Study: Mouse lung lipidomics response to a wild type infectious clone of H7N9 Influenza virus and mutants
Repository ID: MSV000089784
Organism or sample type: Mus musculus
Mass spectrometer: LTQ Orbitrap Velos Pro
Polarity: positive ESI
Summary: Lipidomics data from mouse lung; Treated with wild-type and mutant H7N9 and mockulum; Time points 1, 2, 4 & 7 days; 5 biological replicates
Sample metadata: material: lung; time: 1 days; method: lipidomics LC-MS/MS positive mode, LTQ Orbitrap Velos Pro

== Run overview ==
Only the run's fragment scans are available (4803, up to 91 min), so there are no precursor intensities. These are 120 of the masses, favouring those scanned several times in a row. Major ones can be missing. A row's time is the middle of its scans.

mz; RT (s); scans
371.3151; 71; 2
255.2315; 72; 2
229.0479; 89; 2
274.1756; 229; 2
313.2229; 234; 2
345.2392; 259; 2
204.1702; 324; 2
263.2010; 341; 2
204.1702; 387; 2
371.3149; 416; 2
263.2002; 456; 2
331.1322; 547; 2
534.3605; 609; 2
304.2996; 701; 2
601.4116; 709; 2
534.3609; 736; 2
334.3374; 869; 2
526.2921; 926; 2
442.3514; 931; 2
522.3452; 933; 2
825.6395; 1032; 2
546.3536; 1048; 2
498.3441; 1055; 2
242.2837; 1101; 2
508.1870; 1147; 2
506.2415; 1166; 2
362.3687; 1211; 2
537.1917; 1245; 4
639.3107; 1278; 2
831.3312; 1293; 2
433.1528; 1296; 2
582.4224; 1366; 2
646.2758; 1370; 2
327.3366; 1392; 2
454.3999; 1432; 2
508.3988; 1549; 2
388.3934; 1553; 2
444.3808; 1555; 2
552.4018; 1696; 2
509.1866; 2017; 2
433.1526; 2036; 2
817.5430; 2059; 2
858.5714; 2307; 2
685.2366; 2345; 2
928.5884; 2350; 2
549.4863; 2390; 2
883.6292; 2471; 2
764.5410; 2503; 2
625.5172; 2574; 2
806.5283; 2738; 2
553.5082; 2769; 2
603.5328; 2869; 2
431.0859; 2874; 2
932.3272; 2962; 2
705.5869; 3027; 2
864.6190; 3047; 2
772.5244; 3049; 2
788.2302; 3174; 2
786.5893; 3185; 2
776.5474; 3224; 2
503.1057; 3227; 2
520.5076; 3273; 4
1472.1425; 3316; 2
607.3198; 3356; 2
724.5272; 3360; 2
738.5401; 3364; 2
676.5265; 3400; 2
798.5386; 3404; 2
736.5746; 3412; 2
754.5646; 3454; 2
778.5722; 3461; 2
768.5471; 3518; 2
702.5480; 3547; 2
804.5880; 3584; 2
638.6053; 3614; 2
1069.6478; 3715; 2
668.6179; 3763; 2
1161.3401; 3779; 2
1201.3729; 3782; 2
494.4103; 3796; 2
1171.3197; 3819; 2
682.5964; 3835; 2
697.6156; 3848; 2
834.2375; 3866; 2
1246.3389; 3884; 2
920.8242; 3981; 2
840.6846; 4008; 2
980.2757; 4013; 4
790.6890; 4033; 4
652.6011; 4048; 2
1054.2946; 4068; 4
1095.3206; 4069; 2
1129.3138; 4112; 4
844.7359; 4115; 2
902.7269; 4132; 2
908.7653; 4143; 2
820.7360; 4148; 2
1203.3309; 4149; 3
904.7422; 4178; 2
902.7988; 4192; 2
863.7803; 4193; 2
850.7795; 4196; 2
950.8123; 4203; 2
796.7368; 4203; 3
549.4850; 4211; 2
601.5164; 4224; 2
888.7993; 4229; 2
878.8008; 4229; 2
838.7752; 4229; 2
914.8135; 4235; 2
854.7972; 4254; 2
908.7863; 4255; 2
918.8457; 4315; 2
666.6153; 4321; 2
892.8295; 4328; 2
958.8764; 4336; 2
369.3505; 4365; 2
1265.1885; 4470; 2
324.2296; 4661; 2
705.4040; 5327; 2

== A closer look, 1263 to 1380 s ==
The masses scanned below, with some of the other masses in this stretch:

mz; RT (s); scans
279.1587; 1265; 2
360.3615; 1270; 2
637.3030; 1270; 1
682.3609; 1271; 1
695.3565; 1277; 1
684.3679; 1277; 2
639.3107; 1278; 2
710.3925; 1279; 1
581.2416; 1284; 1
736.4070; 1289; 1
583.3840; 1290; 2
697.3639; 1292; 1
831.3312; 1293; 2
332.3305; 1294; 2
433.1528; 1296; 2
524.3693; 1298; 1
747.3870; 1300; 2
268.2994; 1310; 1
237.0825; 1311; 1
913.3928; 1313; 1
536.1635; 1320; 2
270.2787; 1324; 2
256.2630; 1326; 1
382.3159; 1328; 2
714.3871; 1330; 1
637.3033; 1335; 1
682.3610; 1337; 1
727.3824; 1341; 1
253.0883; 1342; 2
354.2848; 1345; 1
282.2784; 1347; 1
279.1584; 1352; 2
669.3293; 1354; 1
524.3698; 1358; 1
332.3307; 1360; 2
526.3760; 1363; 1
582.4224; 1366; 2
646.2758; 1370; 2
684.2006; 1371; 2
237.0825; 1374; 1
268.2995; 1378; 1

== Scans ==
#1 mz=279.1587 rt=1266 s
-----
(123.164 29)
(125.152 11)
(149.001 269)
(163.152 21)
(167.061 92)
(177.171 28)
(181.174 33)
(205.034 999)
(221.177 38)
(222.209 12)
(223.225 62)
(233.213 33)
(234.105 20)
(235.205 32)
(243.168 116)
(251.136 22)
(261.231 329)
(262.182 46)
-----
Composition C16H23O4+; not identified further. This scan alone may not settle the call. Some main peaks are unassigned, so the spectrum may be mixed.

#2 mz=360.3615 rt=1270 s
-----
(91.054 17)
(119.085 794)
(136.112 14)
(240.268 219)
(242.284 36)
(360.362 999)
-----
[M]+ of C25H46N; a weak lead is (4-ethylphenyl)methyl-dimethyl-tetradecylazanium, CCCCCCCCCCCCCC[N+](C)(C)Cc1ccc(CC)cc1 or something close to it. Class: Benzene and substituted derivatives.
Assigned peaks: m/z 360.362 precursor; m/z 242.284 C16H36N+ loss of C9H10; m/z 240.268 C16H34N+ loss of C9H12; m/z 119.085 C9H11+
Chance of each structure for C25H46N [M]+: (4-ethylphenyl)methyl-dimethyl-tetradecylazanium, CCCCCCCCCCCCCC[N+](C)(C)Cc1ccc(CC)cc1 (0.37); something else (0.63)

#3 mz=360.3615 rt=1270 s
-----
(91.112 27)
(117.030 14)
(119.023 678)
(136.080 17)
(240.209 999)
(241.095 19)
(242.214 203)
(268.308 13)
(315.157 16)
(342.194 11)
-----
Composition C25H46N+; not identified further. This scan alone may not settle the call. Some main peaks are unassigned, so the spectrum may be mixed.

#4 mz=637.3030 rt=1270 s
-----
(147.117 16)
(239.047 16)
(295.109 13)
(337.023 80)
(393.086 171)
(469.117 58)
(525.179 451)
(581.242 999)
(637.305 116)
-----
[M+H]+ of C33H50O8P2; best candidate, uncertain: CC(C)(C)c1ccc(OP2(=O)OCC3(CO2)COP(=O)(Oc2ccc(C(C)(C)C)cc2C(C)(C)C)OC3)c(C(C)(C)C)c1. This scan alone may not settle the call.
Assigned peaks: m/z 637.305 precursor; m/z 581.242 C29H43O8P2+ loss of C4H8; m/z 525.179 C25H35O8P2+ loss of C8H16; m/z 469.117 C21H27O8P2+ loss of C12H24; m/z 393.086 C15H23O8P2+; m/z 337.023 C11H15O8P2+
Chance of each structure for C33H50O8P2 [M+H]+: CC(C)(C)c1ccc(OP2(=O)OCC3(CO2)COP(=O)(Oc2ccc(C(C)(C)C)cc2C(C)(C)C)OC3)c(C(C)(C)C)c1 (0.59); something else (0.41)

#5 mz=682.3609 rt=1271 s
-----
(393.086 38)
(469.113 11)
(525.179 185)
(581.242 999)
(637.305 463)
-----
Precursor loses C2H7N to 637.305. Candidate ion formulas, none certain: C31H56NO15+ 0.20. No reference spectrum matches.

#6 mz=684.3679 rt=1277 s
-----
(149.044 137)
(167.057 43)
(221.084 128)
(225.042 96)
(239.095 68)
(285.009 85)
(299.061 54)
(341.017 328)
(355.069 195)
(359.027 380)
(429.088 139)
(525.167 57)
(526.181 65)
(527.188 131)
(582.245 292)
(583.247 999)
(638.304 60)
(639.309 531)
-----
Reads as siloxane background ion.

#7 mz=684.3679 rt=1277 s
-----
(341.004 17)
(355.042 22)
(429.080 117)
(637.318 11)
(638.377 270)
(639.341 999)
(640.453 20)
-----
Reads as siloxane background ion. This scan alone may not settle the call.

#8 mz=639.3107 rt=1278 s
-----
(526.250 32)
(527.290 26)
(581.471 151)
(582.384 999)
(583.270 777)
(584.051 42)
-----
Ion formula probably C33H51O8P2+. The selected precursor is its M+2 isotope peak.

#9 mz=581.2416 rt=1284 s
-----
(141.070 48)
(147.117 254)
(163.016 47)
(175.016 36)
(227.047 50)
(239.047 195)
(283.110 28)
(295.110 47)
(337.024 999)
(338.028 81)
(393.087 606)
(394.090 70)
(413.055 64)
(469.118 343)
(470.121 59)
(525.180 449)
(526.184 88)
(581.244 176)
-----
Precursor loses C4H8 to 525.180. Small ions: 147.117 C11H15+. Formula: undetermined. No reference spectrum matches.

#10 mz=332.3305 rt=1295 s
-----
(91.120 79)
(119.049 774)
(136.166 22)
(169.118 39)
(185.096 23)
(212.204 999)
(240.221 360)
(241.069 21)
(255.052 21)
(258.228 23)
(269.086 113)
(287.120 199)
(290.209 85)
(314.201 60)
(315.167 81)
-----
Ion formula probably C23H42N+. This scan alone may not settle the call.

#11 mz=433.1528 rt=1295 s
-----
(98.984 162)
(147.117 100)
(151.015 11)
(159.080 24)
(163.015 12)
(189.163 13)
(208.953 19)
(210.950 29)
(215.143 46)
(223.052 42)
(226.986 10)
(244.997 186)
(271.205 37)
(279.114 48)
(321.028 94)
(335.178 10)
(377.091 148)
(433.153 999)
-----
Precursor loses C4H8 to 377.091. Small ions: 147.117 C11H15+. Candidate ion formulas, none certain: C24H27NaO4P+ 0.10. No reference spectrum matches.

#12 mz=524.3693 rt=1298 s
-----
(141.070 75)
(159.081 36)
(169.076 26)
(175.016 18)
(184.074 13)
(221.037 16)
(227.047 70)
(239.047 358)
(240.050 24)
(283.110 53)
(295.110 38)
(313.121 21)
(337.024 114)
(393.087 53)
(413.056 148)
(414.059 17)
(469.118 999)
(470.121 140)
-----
Composition C26H55NO7P+; not identified further. Some main peaks are unassigned, so the spectrum may be mixed.

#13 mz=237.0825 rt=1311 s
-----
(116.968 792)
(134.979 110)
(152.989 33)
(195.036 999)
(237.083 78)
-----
Reads as inorganic or metal-containing ion.

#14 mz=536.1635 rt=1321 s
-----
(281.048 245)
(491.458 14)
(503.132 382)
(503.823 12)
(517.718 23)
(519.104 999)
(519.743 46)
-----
Reads as siloxane background ion. This scan alone may not settle the call.

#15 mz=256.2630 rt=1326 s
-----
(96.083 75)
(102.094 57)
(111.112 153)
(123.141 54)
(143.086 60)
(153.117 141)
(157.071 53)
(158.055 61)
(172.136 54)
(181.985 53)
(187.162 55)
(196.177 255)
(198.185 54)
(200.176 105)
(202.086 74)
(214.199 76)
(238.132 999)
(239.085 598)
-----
Ion formula probably C16H34NO+. Some main peaks are unassigned, so the spectrum may be mixed.

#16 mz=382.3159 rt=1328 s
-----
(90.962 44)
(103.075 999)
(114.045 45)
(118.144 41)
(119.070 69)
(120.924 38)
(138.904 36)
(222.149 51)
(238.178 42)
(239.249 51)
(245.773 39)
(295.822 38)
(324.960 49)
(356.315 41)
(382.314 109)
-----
Small ions: 119.070 C5H11O3+, 103.075 C5H11O2+. Formula: undetermined. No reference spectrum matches.

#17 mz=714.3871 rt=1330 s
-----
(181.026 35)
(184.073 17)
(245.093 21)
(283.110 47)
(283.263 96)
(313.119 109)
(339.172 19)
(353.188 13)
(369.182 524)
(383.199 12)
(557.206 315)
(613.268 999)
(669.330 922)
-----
Precursor loses C2H7N to 669.330. Candidate ion formulas, none certain: C30H61NNaO16+ 0.09. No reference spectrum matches.

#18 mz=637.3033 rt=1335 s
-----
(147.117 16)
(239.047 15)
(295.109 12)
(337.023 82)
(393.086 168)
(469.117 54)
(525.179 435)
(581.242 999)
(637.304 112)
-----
Precursor loses C4H8 to 581.242. Candidate ion formulas, none certain: C27H50NaO15+ 0.63. The first would be C27H50O15 as [M+Na]+. Assuming C27H50NaO15+: assigned ions: 581.242 C23H42NaO15+, 525.179 C19H34NaO15+, 469.117 C15H26NaO15+, 393.086 C11H21O15+. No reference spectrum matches.

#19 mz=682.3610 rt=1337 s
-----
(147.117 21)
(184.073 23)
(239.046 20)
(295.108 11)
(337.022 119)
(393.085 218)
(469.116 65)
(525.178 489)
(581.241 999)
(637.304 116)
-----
Precursor loses C2H7N to 637.304. Candidate ion formulas, none certain: C35H56NO10S+ 0.38. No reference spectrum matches.

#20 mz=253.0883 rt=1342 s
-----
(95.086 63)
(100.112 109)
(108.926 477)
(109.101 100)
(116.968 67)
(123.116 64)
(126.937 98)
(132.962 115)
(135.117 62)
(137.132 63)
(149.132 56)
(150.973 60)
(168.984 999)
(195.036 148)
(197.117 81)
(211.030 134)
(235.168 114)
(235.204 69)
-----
Small ions: 149.132 C11H17+, 135.117 C10H15+, 123.116 C9H15+, 109.101 C8H13+, 95.086 C7H11+. Formula: undetermined. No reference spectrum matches.

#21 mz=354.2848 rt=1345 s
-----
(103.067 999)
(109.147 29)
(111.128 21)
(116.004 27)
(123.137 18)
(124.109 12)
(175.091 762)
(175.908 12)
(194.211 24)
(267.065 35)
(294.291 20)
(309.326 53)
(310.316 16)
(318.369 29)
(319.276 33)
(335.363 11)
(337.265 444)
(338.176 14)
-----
Reads as siloxane background ion. This scan alone may not settle the call.

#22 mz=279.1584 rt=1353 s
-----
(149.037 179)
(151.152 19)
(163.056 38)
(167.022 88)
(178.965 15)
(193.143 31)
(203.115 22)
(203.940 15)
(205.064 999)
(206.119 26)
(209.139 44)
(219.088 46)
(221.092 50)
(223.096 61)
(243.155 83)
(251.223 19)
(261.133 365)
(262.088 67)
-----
Composition C16H23O4+; not identified further. This scan alone may not settle the call. Some main peaks are unassigned, so the spectrum may be mixed.

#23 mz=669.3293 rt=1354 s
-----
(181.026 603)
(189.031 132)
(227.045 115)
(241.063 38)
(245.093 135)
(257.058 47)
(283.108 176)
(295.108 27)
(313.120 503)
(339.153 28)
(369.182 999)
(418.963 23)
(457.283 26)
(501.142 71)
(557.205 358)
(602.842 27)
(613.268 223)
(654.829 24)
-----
Precursor loses C4H8 to 613.268. Candidate ion formulas, none certain: C41H46N2NaO5+ 0.22. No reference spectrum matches.

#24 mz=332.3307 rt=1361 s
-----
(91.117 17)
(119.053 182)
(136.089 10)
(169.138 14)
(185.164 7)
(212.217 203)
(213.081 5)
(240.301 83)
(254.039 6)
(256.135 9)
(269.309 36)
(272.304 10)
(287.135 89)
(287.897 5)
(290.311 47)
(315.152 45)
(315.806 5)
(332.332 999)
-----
Composition C23H42N+; not identified further. This scan alone may not settle the call.

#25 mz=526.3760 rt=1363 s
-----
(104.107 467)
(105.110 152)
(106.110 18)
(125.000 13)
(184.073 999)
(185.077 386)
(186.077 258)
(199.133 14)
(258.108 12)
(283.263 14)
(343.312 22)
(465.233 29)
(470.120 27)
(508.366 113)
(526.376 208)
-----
Ion formula probably C26H55NO7P+. Class: Glycerophospholipids. The selected precursor is its M+2 isotope peak.

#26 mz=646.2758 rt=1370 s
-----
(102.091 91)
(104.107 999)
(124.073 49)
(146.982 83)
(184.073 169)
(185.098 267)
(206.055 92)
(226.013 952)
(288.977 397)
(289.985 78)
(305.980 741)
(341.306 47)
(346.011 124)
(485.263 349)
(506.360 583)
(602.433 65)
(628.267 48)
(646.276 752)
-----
Small ions: 104.107 C5H14NO+, 102.091 C5H12NO+. Formula: undetermined. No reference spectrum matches.

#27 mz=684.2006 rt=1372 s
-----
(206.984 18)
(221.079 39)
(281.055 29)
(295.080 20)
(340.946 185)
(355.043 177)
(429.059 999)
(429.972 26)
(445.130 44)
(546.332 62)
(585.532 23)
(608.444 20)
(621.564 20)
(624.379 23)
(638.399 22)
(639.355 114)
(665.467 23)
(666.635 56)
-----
Reads as siloxane background ion. This scan alone may not settle the call.

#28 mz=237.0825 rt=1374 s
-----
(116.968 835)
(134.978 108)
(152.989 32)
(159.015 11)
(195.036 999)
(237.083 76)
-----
Reads as inorganic or metal-containing ion.

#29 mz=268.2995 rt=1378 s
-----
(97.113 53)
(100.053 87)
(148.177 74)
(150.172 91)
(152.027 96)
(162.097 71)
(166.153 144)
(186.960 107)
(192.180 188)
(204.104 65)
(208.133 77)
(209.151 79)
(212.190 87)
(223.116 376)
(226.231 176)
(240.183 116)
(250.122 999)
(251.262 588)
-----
Ion formula probably C18H38N+. Some main peaks are unassigned, so the spectrum may be mixed.

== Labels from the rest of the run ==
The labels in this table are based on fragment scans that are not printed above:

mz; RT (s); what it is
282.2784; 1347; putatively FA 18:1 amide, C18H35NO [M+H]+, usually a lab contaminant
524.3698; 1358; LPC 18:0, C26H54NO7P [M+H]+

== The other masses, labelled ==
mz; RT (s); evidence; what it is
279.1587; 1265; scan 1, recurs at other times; probably C16H23O4+ (the spectrum may be mixed) (perhaps background, or a peak's tail)
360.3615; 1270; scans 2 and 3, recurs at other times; tentatively (4-ethylphenyl)methyl-dimethyl-tetradecylazanium or an isomer, C25H46N [M]+, usually a lab contaminant (perhaps background, or a peak's tail)
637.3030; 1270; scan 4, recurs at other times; tentatively CC(C)(C)c1ccc(OP2(=O)OCC3(CO2)COP(=O)(Oc2ccc(C(C)(C)C)cc2C(C)(C)C)OC3)c(C(C)(C)C)c1, C33H50O8P2 [M+H]+, usually a lab contaminant (perhaps background, or a peak's tail)
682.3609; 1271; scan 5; unknown
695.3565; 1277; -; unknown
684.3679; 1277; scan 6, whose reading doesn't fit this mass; unknown
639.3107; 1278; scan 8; perhaps an isotope peak of C33H51O8P2+
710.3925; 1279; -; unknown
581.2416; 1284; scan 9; unknown
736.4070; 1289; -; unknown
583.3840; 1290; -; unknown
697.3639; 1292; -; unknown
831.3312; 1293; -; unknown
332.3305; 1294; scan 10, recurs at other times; tentatively C23H42N+ (perhaps background, or a peak's tail)
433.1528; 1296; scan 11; unknown
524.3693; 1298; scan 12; probably C26H55NO7P+ (the spectrum may be mixed)
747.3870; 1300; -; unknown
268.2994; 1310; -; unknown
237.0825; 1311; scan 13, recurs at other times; probably an inorganic or metal-containing ion (perhaps background, or a peak's tail)
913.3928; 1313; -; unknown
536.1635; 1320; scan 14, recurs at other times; probably a siloxane background ion (perhaps background, or a peak's tail)
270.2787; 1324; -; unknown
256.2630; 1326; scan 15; tentatively C16H34NO+ (the spectrum may be mixed)
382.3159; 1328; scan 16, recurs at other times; unknown (perhaps background, or a peak's tail)
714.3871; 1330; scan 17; unknown
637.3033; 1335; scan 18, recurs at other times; unknown (perhaps background, or a peak's tail)
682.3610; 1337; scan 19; unknown
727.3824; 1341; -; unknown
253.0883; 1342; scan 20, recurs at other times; unknown (perhaps background, or a peak's tail)
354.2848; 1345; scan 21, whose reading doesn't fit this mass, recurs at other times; unknown (perhaps background, or a peak's tail)
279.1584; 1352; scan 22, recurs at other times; probably C16H23O4+ (the spectrum may be mixed) (perhaps background, or a peak's tail)
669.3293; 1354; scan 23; unknown
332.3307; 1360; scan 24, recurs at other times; probably C23H42N+ (perhaps background, or a peak's tail)
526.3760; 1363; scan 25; perhaps an isotope peak of C26H55NO7P+
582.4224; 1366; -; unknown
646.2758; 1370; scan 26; unknown
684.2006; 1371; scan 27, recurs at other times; probably a siloxane background ion (perhaps background, or a peak's tail)
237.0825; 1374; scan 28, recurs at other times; probably an inorganic or metal-containing ion (perhaps background, or a peak's tail)
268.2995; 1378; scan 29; tentatively C18H38N+ (the spectrum may be mixed)